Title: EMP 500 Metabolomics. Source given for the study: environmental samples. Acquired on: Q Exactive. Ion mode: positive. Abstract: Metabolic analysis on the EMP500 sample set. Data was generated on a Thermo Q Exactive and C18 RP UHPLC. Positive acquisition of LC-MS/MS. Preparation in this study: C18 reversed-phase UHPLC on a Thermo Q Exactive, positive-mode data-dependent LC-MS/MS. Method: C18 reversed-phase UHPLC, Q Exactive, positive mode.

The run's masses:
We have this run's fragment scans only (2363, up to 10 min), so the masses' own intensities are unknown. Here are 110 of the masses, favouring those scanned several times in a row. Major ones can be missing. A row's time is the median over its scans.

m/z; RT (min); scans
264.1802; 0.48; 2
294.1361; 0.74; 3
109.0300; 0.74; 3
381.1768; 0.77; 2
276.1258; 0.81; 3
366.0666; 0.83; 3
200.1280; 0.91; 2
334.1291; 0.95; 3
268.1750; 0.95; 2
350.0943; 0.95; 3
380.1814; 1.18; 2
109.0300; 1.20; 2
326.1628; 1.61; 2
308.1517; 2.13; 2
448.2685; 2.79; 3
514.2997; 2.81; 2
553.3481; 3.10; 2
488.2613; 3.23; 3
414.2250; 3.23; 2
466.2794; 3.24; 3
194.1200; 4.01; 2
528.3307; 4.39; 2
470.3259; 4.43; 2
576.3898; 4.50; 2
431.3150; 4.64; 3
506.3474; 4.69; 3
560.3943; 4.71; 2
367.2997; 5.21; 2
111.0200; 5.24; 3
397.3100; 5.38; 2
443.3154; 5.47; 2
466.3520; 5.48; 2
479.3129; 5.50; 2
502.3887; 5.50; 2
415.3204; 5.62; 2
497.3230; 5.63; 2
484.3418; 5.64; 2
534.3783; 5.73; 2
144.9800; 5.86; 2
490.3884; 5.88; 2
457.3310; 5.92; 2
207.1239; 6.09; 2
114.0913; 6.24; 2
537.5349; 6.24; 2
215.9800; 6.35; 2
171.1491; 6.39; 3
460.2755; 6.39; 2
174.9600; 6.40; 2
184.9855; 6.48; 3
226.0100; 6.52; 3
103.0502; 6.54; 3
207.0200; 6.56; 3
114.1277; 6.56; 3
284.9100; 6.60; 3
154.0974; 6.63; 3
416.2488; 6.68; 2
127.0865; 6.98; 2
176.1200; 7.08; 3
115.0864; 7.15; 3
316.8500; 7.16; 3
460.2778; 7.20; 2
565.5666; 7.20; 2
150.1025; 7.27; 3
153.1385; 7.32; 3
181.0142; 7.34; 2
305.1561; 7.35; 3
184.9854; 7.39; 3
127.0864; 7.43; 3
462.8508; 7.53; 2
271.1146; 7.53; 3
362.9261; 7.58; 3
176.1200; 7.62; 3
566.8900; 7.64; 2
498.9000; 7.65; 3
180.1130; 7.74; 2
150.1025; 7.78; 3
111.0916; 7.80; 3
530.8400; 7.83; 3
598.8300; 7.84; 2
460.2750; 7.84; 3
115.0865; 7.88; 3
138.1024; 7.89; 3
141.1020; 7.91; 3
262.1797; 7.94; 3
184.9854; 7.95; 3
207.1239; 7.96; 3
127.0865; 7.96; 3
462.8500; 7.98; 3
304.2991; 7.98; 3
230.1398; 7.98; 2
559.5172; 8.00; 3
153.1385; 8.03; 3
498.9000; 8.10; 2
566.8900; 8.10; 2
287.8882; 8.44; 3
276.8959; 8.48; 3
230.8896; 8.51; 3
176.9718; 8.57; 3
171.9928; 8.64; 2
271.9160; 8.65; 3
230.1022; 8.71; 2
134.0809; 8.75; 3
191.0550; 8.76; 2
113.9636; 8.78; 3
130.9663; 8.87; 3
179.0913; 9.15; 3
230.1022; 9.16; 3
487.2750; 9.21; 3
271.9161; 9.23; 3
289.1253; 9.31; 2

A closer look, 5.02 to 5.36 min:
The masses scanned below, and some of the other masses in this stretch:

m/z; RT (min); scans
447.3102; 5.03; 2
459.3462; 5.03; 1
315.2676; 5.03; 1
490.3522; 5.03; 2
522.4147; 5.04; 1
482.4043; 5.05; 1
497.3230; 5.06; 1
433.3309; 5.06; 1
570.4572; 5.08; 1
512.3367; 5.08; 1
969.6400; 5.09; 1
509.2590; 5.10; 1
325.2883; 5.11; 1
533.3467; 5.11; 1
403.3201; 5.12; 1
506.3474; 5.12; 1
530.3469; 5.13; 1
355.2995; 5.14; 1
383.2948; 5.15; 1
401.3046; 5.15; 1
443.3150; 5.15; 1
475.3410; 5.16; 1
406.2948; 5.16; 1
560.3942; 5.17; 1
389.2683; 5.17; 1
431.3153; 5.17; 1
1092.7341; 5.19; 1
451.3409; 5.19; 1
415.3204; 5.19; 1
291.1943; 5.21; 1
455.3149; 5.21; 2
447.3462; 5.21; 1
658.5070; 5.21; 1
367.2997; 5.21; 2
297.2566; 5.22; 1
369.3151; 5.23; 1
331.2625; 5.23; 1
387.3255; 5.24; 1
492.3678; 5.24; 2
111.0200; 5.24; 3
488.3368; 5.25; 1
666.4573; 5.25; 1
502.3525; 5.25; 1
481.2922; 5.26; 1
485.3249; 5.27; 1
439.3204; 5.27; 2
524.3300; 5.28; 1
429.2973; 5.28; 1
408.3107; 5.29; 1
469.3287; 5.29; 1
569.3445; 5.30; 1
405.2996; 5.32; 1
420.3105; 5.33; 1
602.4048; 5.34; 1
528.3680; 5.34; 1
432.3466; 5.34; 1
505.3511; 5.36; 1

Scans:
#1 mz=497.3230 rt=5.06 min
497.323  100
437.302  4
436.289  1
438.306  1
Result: The ion is C29H46NaO5+.
Peak assignments: m/z 437.302 C27H42NaO3+ loss of C2H4O2; m/z 497.323 C29H46NaO5+ (precursor)
Chance of each structure for C29H46O5 [M+Na]+: CCC1(C)CCCC2(C)C1CCC1(C)C2CC(OC(C)=O)C2(C)C(C=O)C(C(C)=O)C(O)CC12: 0.26; CCC1(C)CCCC2(C)C1CCC1(C)C2CC(OC(C)=O)C23CC(O)C2C(C(C)=O)C(O)CC13: 0.04; not listed: 0.70

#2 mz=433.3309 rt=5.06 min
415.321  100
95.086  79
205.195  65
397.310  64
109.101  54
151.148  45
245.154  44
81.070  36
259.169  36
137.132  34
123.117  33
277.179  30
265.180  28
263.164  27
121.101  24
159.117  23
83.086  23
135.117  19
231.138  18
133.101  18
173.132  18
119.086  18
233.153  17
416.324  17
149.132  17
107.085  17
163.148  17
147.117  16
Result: The ion is C27H45O4+.
Peak assignments: m/z 81.070 C6H9+; m/z 83.086 C6H11+; m/z 95.086 C7H11+; m/z 107.085 C8H11+; m/z 109.101 C8H13+; m/z 119.086 C9H11+; m/z 121.101 C9H13+; m/z 123.117 C9H15+; m/z 133.101 C10H13+; m/z 135.117 C10H15+; m/z 137.132 C10H17+; m/z 147.117 C11H15+; m/z 149.132 C11H17+; m/z 151.148 C11H19+; m/z 159.117 C12H15+; m/z 163.148 C12H19+; m/z 173.132 C13H17+; m/z 205.195 C15H25+; m/z 231.138 C15H19O2+; m/z 233.153 C15H21O2+; m/z 245.154 C16H21O2+; m/z 259.169 C17H23O2+; m/z 263.164 C16H23O3+; m/z 265.180 C16H25O3+; m/z 277.179 C17H25O3+; m/z 397.310 C27H41O2+ loss of 2 H2O; m/z 415.321 C27H43O3+ loss of H2O

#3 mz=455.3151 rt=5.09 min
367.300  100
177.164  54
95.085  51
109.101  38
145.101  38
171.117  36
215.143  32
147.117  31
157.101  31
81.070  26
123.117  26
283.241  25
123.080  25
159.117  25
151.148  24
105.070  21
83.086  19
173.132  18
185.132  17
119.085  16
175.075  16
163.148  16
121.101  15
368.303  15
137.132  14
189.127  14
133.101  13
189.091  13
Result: Ion formula probably C27H44NaO4+. Another ion of the same compound would help confirm this.
Peak assignments: m/z 81.070 C6H9+; m/z 83.086 C6H11+; m/z 95.085 C7H11+; m/z 105.070 C8H9+; m/z 109.101 C8H13+; m/z 119.085 C9H11+; m/z 121.101 C9H13+; m/z 123.080 C8H11O+; m/z 123.117 C9H15+; m/z 133.101 C10H13+; m/z 137.132 C10H17+; m/z 145.101 C11H13+; m/z 147.117 C11H15+; m/z 151.148 C11H19+; m/z 157.101 C12H13+; m/z 159.117 C12H15+; m/z 163.148 C12H19+; m/z 171.117 C13H15+; m/z 173.132 C13H17+; m/z 175.075 C11H11O2+; m/z 177.164 C13H21+; m/z 185.132 C14H17+; m/z 189.091 C12H13O2+; m/z 189.127 C13H17O+; m/z 215.143 C15H19O+; m/z 283.241 C21H31+; m/z 367.300 C26H39O+

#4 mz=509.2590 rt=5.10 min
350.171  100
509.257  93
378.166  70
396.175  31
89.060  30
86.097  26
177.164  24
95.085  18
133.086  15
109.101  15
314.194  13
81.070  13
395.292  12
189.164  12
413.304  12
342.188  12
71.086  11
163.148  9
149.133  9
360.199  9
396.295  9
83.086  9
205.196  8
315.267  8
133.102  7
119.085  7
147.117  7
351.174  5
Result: Small ions: 163.148 C12H19+, 149.133 C11H17+, 147.117 C11H15+, 133.102 C10H13+, 133.086 C6H13O3+, 119.085 C9H11+, 109.101 C8H13+, 95.085 C7H11+, 89.060 C4H9O2+, 86.097 C5H12N+, 83.086 C6H11+, 81.070 C6H9+, 71.086 C5H11+.

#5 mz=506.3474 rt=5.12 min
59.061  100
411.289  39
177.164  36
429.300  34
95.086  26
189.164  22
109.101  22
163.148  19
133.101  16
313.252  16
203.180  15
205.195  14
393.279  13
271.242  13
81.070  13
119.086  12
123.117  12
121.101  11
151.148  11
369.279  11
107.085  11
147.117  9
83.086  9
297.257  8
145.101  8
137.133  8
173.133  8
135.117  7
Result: Ion C29H48NO6+, likely [M+NH4]+ of C29H44O6; structure open.
Peak assignments: m/z 81.070 C6H9+; m/z 83.086 C6H11+; m/z 95.086 C7H11+; m/z 107.085 C8H11+; m/z 109.101 C8H13+; m/z 119.086 C9H11+; m/z 121.101 C9H13+; m/z 123.117 C9H15+; m/z 133.101 C10H13+; m/z 135.117 C10H15+; m/z 137.133 C10H17+; m/z 145.101 C11H13+; m/z 147.117 C11H15+; m/z 151.148 C11H19+; m/z 163.148 C12H19+; m/z 173.133 C13H17+; m/z 177.164 C13H21+; m/z 189.164 C14H21+; m/z 203.180 C15H23+; m/z 205.195 C15H25+; m/z 271.242 C20H31+; m/z 297.257 C22H33+; m/z 313.252 C22H33O+; m/z 369.279 C25H37O2+; m/z 393.279 C27H37O2+; m/z 411.289 C27H39O3+; m/z 429.300 C27H41O4+ loss of C2H7NO2

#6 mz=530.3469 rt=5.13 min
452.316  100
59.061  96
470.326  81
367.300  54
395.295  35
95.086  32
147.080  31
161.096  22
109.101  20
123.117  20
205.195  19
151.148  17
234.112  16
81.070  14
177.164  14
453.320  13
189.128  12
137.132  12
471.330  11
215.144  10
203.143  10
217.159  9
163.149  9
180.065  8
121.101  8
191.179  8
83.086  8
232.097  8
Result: Ion C31H48NO6+, likely [M+H]+ of C31H47NO6; structure open.
Peak assignments: m/z 81.070 C6H9+; m/z 83.086 C6H11+; m/z 95.086 C7H11+; m/z 109.101 C8H13+; m/z 121.101 C9H13+; m/z 123.117 C9H15+; m/z 137.132 C10H17+; m/z 147.080 C10H11O+; m/z 151.148 C11H19+; m/z 161.096 C11H13O+; m/z 163.149 C12H19+; m/z 177.164 C13H21+; m/z 180.065 C9H10NO3+; m/z 189.128 C13H17O+; m/z 191.179 C14H23+; m/z 203.143 C14H19O+; m/z 205.195 C15H25+; m/z 215.144 C15H19O+; m/z 217.159 C15H21O+; m/z 232.097 C13H14NO3+; m/z 234.112 C13H16NO3+; m/z 367.300 C26H39O+; m/z 395.295 C27H39O2+; m/z 452.316 C29H42NO3+ loss of C2H6O3; m/z 470.326 C29H44NO4+ loss of C2H4O2

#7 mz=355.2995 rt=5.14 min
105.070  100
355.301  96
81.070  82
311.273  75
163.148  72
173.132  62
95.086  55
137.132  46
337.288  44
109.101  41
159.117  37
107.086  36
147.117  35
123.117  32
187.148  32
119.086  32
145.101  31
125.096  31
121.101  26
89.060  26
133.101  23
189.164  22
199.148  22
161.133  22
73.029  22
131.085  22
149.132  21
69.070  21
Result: The ion is C25H39O+.
Peak assignments: m/z 69.070 C5H9+; m/z 81.070 C6H9+; m/z 95.086 C7H11+; m/z 105.070 C8H9+; m/z 107.086 C8H11+; m/z 109.101 C8H13+; m/z 119.086 C9H11+; m/z 121.101 C9H13+; m/z 123.117 C9H15+; m/z 125.096 C8H13O+; m/z 131.085 C10H11+; m/z 133.101 C10H13+; m/z 137.132 C10H17+; m/z 145.101 C11H13+; m/z 147.117 C11H15+; m/z 149.132 C11H17+; m/z 159.117 C12H15+; m/z 161.133 C12H17+; m/z 163.148 C12H19+; m/z 173.132 C13H17+; m/z 187.148 C14H19+; m/z 189.164 C14H21+; m/z 199.148 C15H19+; m/z 311.273 C23H35+ loss of C2H4O; m/z 337.288 C25H37+ loss of H2O; m/z 355.301 C25H39O+ (precursor)

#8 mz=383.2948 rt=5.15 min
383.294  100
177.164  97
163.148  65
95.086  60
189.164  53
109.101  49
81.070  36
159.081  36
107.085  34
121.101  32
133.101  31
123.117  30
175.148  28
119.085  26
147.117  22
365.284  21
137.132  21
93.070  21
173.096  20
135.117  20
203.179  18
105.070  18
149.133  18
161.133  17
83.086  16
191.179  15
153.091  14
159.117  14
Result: Precursor loses H2O to 365.284. Small ions: 163.148 C12H19+, 161.133 C12H17+, 159.117 C12H15+, 153.091 C9H13O2+, 149.133 C11H17+, 147.117 C11H15+, 137.132 C10H17+, 135.117 C10H15+, 133.101 C10H13+, 123.117 C9H15+, 121.101 C9H13+, 119.085 C9H11+, 109.101 C8H13+, 107.085 C8H11+, 105.070 C8H9+, 95.086 C7H11+, 93.070 C7H9+, 83.086 C6H11+, 81.070 C6H9+.

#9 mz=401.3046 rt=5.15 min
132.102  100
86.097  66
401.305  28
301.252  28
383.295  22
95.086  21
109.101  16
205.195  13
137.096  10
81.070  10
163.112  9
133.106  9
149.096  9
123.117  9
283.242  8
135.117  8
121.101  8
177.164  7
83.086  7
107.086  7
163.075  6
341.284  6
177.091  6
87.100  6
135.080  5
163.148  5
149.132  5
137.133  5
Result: Precursor loses H2O to 383.295. Small ions: 163.148 C12H19+, 163.112 C11H15O+, 149.132 C11H17+, 149.096 C10H13O+, 137.096 C9H13O+, 135.117 C10H15+, 135.080 C9H11O+, 132.102 C6H14NO2+, 123.117 C9H15+, 121.101 C9H13+, 109.101 C8H13+, 107.086 C8H11+, 95.086 C7H11+, 86.097 C5H12N+, 83.086 C6H11+, 81.070 C6H9+.

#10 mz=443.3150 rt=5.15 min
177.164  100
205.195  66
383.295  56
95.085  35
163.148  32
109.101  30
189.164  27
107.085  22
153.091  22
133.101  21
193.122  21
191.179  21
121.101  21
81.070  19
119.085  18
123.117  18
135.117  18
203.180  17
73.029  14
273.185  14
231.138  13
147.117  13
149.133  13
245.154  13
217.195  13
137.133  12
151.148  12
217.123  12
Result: The ion is C28H43O4+. Class: Prenol lipids.
Peak assignments: m/z 73.029 C3H5O2+; m/z 81.070 C6H9+; m/z 95.085 C7H11+; m/z 107.085 C8H11+; m/z 109.101 C8H13+; m/z 119.085 C9H11+; m/z 121.101 C9H13+; m/z 123.117 C9H15+; m/z 133.101 C10H13+; m/z 135.117 C10H15+; m/z 137.133 C10H17+; m/z 147.117 C11H15+; m/z 149.133 C11H17+; m/z 151.148 C11H19+; m/z 153.091 C9H13O2+; m/z 163.148 C12H19+; m/z 177.164 C13H21+; m/z 189.164 C14H21+; m/z 191.179 C14H23+; m/z 193.122 C12H17O2+; m/z 203.180 C15H23+; m/z 205.195 C15H25+; m/z 217.123 C14H17O2+; m/z 217.195 C16H25+; m/z 231.138 C15H19O2+; m/z 245.154 C16H21O2+; m/z 273.185 C18H25O2+; m/z 383.295 C26H39O2+ loss of C2H4O2

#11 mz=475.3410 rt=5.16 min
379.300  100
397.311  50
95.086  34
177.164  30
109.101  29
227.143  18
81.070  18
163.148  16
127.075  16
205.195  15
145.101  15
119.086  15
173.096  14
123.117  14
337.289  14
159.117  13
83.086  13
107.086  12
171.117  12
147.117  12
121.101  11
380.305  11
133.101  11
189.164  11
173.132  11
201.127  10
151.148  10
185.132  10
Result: The ion is C29H47O5+.
Peak assignments: m/z 81.070 C6H9+; m/z 83.086 C6H11+; m/z 95.086 C7H11+; m/z 107.086 C8H11+; m/z 109.101 C8H13+; m/z 119.086 C9H11+; m/z 121.101 C9H13+; m/z 123.117 C9H15+; m/z 127.075 C7H11O2+; m/z 133.101 C10H13+; m/z 145.101 C11H13+; m/z 147.117 C11H15+; m/z 151.148 C11H19+; m/z 159.117 C12H15+; m/z 163.148 C12H19+; m/z 171.117 C13H15+; m/z 173.096 C12H13O+; m/z 173.132 C13H17+; m/z 177.164 C13H21+; m/z 185.132 C14H17+; m/z 189.164 C14H21+; m/z 201.127 C14H17O+; m/z 205.195 C15H25+; m/z 227.143 C16H19O+; m/z 337.289 C25H37+; m/z 379.300 C27H39O+; m/z 397.311 C27H41O2+ loss of C2H6O3

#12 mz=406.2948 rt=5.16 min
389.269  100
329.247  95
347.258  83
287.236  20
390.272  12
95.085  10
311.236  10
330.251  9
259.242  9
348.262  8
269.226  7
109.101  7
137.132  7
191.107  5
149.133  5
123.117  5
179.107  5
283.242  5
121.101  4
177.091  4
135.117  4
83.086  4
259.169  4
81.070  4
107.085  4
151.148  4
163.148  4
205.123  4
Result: The ion is C24H40NO4+.
Peak assignments: m/z 95.085 C7H11+; m/z 109.101 C8H13+; m/z 121.101 C9H13+; m/z 123.117 C9H15+; m/z 137.132 C10H17+; m/z 149.133 C11H17+; m/z 177.091 C11H13O2+; m/z 179.107 C11H15O2+; m/z 191.107 C12H15O2+; m/z 259.242 C19H31+; m/z 269.226 C20H29+; m/z 283.242 C21H31+; m/z 287.236 C20H31O+; m/z 311.236 C22H31O+; m/z 329.247 C22H33O2+ loss of C2H7NO2; m/z 347.258 C22H35O3+ loss of C2H5NO; m/z 389.269 C24H37O4+ loss of NH3

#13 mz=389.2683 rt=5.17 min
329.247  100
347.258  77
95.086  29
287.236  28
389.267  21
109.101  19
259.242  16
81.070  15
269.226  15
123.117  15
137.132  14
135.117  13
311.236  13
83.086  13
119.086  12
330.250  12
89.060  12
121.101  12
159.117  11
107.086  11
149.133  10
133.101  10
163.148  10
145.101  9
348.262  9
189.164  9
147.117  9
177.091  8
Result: The ion is C24H37O4+.
Peak assignments: m/z 81.070 C6H9+; m/z 83.086 C6H11+; m/z 95.086 C7H11+; m/z 107.086 C8H11+; m/z 109.101 C8H13+; m/z 119.086 C9H11+; m/z 121.101 C9H13+; m/z 123.117 C9H15+; m/z 133.101 C10H13+; m/z 135.117 C10H15+; m/z 137.132 C10H17+; m/z 145.101 C11H13+; m/z 147.117 C11H15+; m/z 149.133 C11H17+; m/z 159.117 C12H15+; m/z 163.148 C12H19+; m/z 177.091 C11H13O2+; m/z 189.164 C14H21+; m/z 259.242 C19H31+; m/z 269.226 C20H29+; m/z 287.236 C20H31O+; m/z 311.236 C22H31O+ loss of C2H6O3; m/z 329.247 C22H33O2+ loss of C2H4O2; m/z 347.258 C22H35O3+ loss of C2H2O; m/z 389.267 C24H37O4+ (precursor)

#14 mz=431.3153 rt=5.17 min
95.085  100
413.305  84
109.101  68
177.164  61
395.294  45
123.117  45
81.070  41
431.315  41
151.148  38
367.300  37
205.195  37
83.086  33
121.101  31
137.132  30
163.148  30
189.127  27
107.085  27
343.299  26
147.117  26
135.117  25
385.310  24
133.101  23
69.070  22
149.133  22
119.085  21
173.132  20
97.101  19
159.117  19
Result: Ion C27H43O4+, likely [M+H]+ of C27H42O4; structure open.
Peak assignments: m/z 69.070 C5H9+; m/z 81.070 C6H9+; m/z 83.086 C6H11+; m/z 95.085 C7H11+; m/z 97.101 C7H13+; m/z 107.085 C8H11+; m/z 109.101 C8H13+; m/z 119.085 C9H11+; m/z 121.101 C9H13+; m/z 123.117 C9H15+; m/z 133.101 C10H13+; m/z 135.117 C10H15+; m/z 137.132 C10H17+; m/z 147.117 C11H15+; m/z 149.133 C11H17+; m/z 151.148 C11H19+; m/z 159.117 C12H15+; m/z 163.148 C12H19+; m/z 173.132 C13H17+; m/z 177.164 C13H21+; m/z 189.127 C13H17O+; m/z 205.195 C15H25+; m/z 343.299 C24H39O+ loss of C3H4O3; m/z 367.300 C26H39O+ loss of CH2O2 + H2O; m/z 385.310 C26H41O2+ loss of CH2O2; m/z 395.294 C27H39O2+ loss of 2 H2O; m/z 413.305 C27H41O3+ loss of H2O; m/z 431.315 C27H43O4+ (precursor)

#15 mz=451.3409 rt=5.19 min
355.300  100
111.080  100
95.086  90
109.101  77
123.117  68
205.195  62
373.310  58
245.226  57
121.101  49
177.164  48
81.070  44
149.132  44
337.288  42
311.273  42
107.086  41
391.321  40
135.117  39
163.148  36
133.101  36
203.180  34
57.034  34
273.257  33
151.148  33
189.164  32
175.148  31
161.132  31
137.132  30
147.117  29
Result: The ion is C27H47O5+.
Peak assignments: m/z 57.034 C3H5O+; m/z 81.070 C6H9+; m/z 95.086 C7H11+; m/z 107.086 C8H11+; m/z 109.101 C8H13+; m/z 111.080 C7H11O+; m/z 121.101 C9H13+; m/z 123.117 C9H15+; m/z 133.101 C10H13+; m/z 135.117 C10H15+; m/z 137.132 C10H17+; m/z 147.117 C11H15+; m/z 149.132 C11H17+; m/z 151.148 C11H19+; m/z 161.132 C12H17+; m/z 163.148 C12H19+; m/z 175.148 C13H19+; m/z 177.164 C13H21+; m/z 189.164 C14H21+; m/z 203.180 C15H23+; m/z 205.195 C15H25+; m/z 245.226 C18H29+; m/z 273.257 C20H33+; m/z 337.288 C25H37+; m/z 355.300 C25H39O+; m/z 373.310 C25H41O2+ loss of C2H6O3; m/z 391.321 C25H43O3+ loss of C2H4O2

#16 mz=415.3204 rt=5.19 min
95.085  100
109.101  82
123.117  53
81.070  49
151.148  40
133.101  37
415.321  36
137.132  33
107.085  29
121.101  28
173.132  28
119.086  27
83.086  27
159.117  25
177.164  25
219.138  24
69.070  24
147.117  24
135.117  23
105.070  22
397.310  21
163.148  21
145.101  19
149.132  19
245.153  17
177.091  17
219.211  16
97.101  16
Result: The ion is C27H43O3+.
Peak assignments: m/z 69.070 C5H9+; m/z 81.070 C6H9+; m/z 83.086 C6H11+; m/z 95.085 C7H11+; m/z 97.101 C7H13+; m/z 105.070 C8H9+; m/z 107.085 C8H11+; m/z 109.101 C8H13+; m/z 119.086 C9H11+; m/z 121.101 C9H13+; m/z 123.117 C9H15+; m/z 133.101 C10H13+; m/z 135.117 C10H15+; m/z 137.132 C10H17+; m/z 145.101 C11H13+; m/z 147.117 C11H15+; m/z 149.132 C11H17+; m/z 151.148 C11H19+; m/z 159.117 C12H15+; m/z 163.148 C12H19+; m/z 173.132 C13H17+; m/z 177.091 C11H13O2+; m/z 177.164 C13H21+; m/z 219.138 C14H19O2+; m/z 219.211 C16H27+; m/z 245.153 C16H21O2+; m/z 397.310 C27H41O2+ loss of H2O; m/z 415.321 C27H43O3+ (precursor)

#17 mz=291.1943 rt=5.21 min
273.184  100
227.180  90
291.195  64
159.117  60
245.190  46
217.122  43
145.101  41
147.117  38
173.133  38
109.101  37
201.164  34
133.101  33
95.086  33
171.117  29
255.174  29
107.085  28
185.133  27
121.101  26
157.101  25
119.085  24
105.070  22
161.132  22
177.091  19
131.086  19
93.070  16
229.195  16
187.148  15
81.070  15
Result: Ion C18H27O3+, likely [M+H]+ of C18H26O3; structure open.
Peak assignments: m/z 81.070 C6H9+; m/z 93.070 C7H9+; m/z 95.086 C7H11+; m/z 105.070 C8H9+; m/z 107.085 C8H11+; m/z 109.101 C8H13+; m/z 119.085 C9H11+; m/z 121.101 C9H13+; m/z 131.086 C10H11+; m/z 133.101 C10H13+; m/z 145.101 C11H13+; m/z 147.117 C11H15+; m/z 157.101 C12H13+; m/z 159.117 C12H15+; m/z 161.132 C12H17+; m/z 171.117 C13H15+; m/z 173.133 C13H17+; m/z 177.091 C11H13O2+; m/z 185.133 C14H17+; m/z 187.148 C14H19+; m/z 201.164 C15H21+ loss of C3H6O3; m/z 217.122 C14H17O2+ loss of C4H10O; m/z 227.180 C17H23+ loss of CH2O2 + H2O; m/z 229.195 C17H25+ loss of CH2O3; m/z 245.190 C17H25O+ loss of CH2O2; m/z 255.174 C18H23O+ loss of 2 H2O; m/z 273.184 C18H25O2+ loss of H2O; m/z 291.195 C18H27O3+ (precursor)

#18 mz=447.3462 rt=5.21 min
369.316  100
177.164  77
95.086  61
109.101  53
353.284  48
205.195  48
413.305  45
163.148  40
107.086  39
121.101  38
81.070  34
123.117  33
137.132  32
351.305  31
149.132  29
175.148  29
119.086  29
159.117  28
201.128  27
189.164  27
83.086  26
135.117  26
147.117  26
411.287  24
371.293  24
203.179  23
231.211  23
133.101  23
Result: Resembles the [M+H]+ spectrum of 2alpha-acetoxy-3beta,22alpha-stictandiol (CC(=O)OC1CC2(C)C(CCC3(C)C2CCC2C4(C)CCC(C)(C)C(O)C4CCC23C)C(C)(C)C1O, m/z 503.4095); the precursor differs by -C4H8. 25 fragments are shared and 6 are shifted. Likely C28H46O4, observed as [M+H]+. The scaffold is a hypothesis.
Peak assignments: m/z 81.070 C6H9+; m/z 83.086 C6H11+; m/z 95.086 C7H11+; m/z 107.086 C8H11+; m/z 109.101 C8H13+; m/z 119.086 C9H11+; m/z 121.101 C9H13+; m/z 123.117 C9H15+; m/z 133.101 C10H13+; m/z 135.117 C10H15+; m/z 137.132 C10H17+; m/z 147.117 C11H15+; m/z 149.132 C11H17+; m/z 159.117 C12H15+; m/z 163.148 C12H19+; m/z 175.148 C13H19+; m/z 177.164 C13H21+; m/z 189.164 C14H21+; m/z 203.179 C15H23+; m/z 205.195 C15H25+; m/z 351.305 C26H39+; m/z 369.316 C26H41O+ loss of C2H6O3

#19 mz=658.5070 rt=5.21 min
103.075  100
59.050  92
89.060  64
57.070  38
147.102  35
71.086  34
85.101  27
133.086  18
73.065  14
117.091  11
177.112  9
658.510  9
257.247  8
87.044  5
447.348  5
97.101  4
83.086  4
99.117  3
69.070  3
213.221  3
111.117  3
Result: Ion C33H72NO11+, likely [M+NH4]+ of C33H68O11; structure open. Class: Organooxygen compounds.
Peak assignments: m/z 57.070 C4H9+; m/z 59.050 C3H7O+; m/z 71.086 C5H11+; m/z 73.065 C4H9O+; m/z 83.086 C6H11+; m/z 85.101 C6H13+; m/z 87.044 C4H7O2+; m/z 89.060 C4H9O2+; m/z 97.101 C7H13+; m/z 103.075 C5H11O2+; m/z 117.091 C6H13O2+; m/z 133.086 C6H13O3+; m/z 147.102 C7H15O3+; m/z 177.112 C8H17O4+; m/z 257.247 C16H33O2+; m/z 658.510 C33H72NO11+ (precursor)
Chance of each structure for C33H68O11 [M+NH4]+: CCCCCCCCCCCCOCCOCCOCCOCCOCCOCCOCCOCCOCCOCCOC: 0.50; CCCCCCCCCCCCOCCOCCCOCCOCCOCCOCCOCCOCCOCCOCCO: 0.07; CCCCCCCCCCCCOCCOCCOCCOCCOCCOCCOCCOCCOCCOCCCO: 0.03; not listed: 0.40

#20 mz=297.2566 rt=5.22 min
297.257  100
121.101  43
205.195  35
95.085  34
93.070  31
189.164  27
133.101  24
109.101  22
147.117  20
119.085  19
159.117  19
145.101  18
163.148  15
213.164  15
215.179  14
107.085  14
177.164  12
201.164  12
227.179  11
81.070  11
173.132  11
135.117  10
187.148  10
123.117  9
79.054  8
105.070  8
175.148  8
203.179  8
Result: The ion is C22H33+.
Peak assignments: m/z 79.054 C6H7+; m/z 81.070 C6H9+; m/z 93.070 C7H9+; m/z 95.085 C7H11+; m/z 105.070 C8H9+; m/z 107.085 C8H11+; m/z 109.101 C8H13+; m/z 119.085 C9H11+; m/z 121.101 C9H13+; m/z 123.117 C9H15+; m/z 133.101 C10H13+; m/z 135.117 C10H15+; m/z 145.101 C11H13+; m/z 147.117 C11H15+; m/z 159.117 C12H15+; m/z 163.148 C12H19+; m/z 173.132 C13H17+; m/z 175.148 C13H19+; m/z 177.164 C13H21+; m/z 187.148 C14H19+; m/z 189.164 C14H21+; m/z 201.164 C15H21+ loss of C7H12; m/z 203.179 C15H23+ loss of C7H10; m/z 205.195 C15H25+ loss of C7H8; m/z 213.164 C16H21+ loss of C6H12; m/z 215.179 C16H23+ loss of C6H10; m/z 227.179 C17H23+ loss of C5H10; m/z 297.257 C22H33+ (precursor)

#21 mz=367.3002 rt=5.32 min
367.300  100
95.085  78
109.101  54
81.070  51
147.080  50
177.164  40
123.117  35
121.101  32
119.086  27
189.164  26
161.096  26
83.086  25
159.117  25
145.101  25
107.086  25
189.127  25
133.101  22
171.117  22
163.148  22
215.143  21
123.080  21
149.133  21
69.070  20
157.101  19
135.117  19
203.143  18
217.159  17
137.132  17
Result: The ion is C26H39O+.
Peak assignments: m/z 69.070 C5H9+; m/z 81.070 C6H9+; m/z 83.086 C6H11+; m/z 95.085 C7H11+; m/z 107.086 C8H11+; m/z 109.101 C8H13+; m/z 119.086 C9H11+; m/z 121.101 C9H13+; m/z 123.080 C8H11O+; m/z 123.117 C9H15+; m/z 133.101 C10H13+; m/z 135.117 C10H15+; m/z 137.132 C10H17+; m/z 145.101 C11H13+; m/z 147.080 C10H11O+; m/z 149.133 C11H17+; m/z 157.101 C12H13+; m/z 159.117 C12H15+; m/z 161.096 C11H13O+; m/z 163.148 C12H19+; m/z 171.117 C13H15+; m/z 177.164 C13H21+; m/z 189.127 C13H17O+; m/z 189.164 C14H21+; m/z 203.143 C14H19O+; m/z 215.143 C15H19O+; m/z 217.159 C15H21O+; m/z 367.300 C26H39O+ (precursor)

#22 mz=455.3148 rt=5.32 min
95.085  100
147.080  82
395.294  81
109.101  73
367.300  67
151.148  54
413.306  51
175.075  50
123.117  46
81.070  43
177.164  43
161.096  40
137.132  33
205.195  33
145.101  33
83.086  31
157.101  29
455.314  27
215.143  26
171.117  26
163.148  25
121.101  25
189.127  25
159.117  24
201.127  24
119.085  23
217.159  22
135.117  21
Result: The ion is C29H43O4+.
Peak assignments: m/z 81.070 C6H9+; m/z 83.086 C6H11+; m/z 95.085 C7H11+; m/z 109.101 C8H13+; m/z 119.085 C9H11+; m/z 121.101 C9H13+; m/z 123.117 C9H15+; m/z 135.117 C10H15+; m/z 137.132 C10H17+; m/z 145.101 C11H13+; m/z 147.080 C10H11O+; m/z 151.148 C11H19+; m/z 157.101 C12H13+; m/z 159.117 C12H15+; m/z 161.096 C11H13O+; m/z 163.148 C12H19+; m/z 171.117 C13H15+; m/z 175.075 C11H11O2+; m/z 177.164 C13H21+; m/z 189.127 C13H17O+; m/z 201.127 C14H17O+; m/z 205.195 C15H25+; m/z 215.143 C15H19O+; m/z 217.159 C15H21O+; m/z 367.300 C26H39O+ loss of C3H4O3; m/z 395.294 C27H39O2+ loss of C2H4O2; m/z 413.306 C27H41O3+ loss of C2H2O; m/z 455.314 C29H43O4+ (precursor)

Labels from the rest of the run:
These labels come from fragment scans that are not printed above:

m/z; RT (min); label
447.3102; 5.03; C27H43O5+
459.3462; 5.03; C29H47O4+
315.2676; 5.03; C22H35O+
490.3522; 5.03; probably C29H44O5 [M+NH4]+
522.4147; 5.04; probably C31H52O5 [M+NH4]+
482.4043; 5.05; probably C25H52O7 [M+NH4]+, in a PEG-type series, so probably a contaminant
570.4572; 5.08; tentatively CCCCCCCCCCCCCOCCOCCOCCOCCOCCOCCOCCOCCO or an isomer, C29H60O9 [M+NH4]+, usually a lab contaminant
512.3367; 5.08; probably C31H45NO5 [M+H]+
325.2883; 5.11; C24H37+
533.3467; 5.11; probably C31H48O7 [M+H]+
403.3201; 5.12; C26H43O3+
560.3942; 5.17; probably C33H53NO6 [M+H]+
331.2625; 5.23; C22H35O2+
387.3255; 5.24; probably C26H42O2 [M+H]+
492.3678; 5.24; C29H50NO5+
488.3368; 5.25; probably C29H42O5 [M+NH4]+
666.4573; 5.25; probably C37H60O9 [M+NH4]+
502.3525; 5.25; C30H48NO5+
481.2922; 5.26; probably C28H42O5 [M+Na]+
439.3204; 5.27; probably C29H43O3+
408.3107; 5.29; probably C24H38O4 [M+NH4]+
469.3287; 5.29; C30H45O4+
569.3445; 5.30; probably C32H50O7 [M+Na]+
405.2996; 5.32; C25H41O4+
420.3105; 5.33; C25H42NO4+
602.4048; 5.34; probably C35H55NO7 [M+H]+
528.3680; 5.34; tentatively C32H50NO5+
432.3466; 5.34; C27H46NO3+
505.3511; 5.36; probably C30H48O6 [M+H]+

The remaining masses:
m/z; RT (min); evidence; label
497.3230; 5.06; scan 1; C29H46NaO5+
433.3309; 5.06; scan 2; C27H45O4+
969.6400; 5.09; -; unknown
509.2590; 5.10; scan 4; unknown
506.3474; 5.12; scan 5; probably C29H44O6 [M+NH4]+
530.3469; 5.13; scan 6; probably C31H47NO6 [M+H]+
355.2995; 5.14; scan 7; C25H39O+
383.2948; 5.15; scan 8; unknown
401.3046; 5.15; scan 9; unknown
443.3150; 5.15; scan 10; C28H43O4+
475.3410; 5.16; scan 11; C29H47O5+
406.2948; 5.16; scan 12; C24H40NO4+
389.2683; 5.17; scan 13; C24H37O4+
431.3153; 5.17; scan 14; probably C27H42O4 [M+H]+
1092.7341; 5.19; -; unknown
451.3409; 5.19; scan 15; C27H47O5+
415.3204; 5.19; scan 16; C27H43O3+
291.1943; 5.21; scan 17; probably C18H26O3 [M+H]+
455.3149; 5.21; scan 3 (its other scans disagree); tentatively C27H44NaO4+
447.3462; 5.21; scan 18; probably C28H46O4 [M+H]+
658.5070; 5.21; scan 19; probably C33H68O11 [M+NH4]+
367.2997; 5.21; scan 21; C26H39O+
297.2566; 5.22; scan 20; C22H33+
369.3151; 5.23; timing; probably [M+H-H2O]+ of the molecule that gives 387.3255 (C26H42O2)
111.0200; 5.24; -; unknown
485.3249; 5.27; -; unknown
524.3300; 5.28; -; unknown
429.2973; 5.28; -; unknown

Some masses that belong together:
- At 5.24 min, 2 masses probably come from one molecule, C26H42O2: 387.3255 [M+H]+ and 369.3151 [M+H-H2O]+.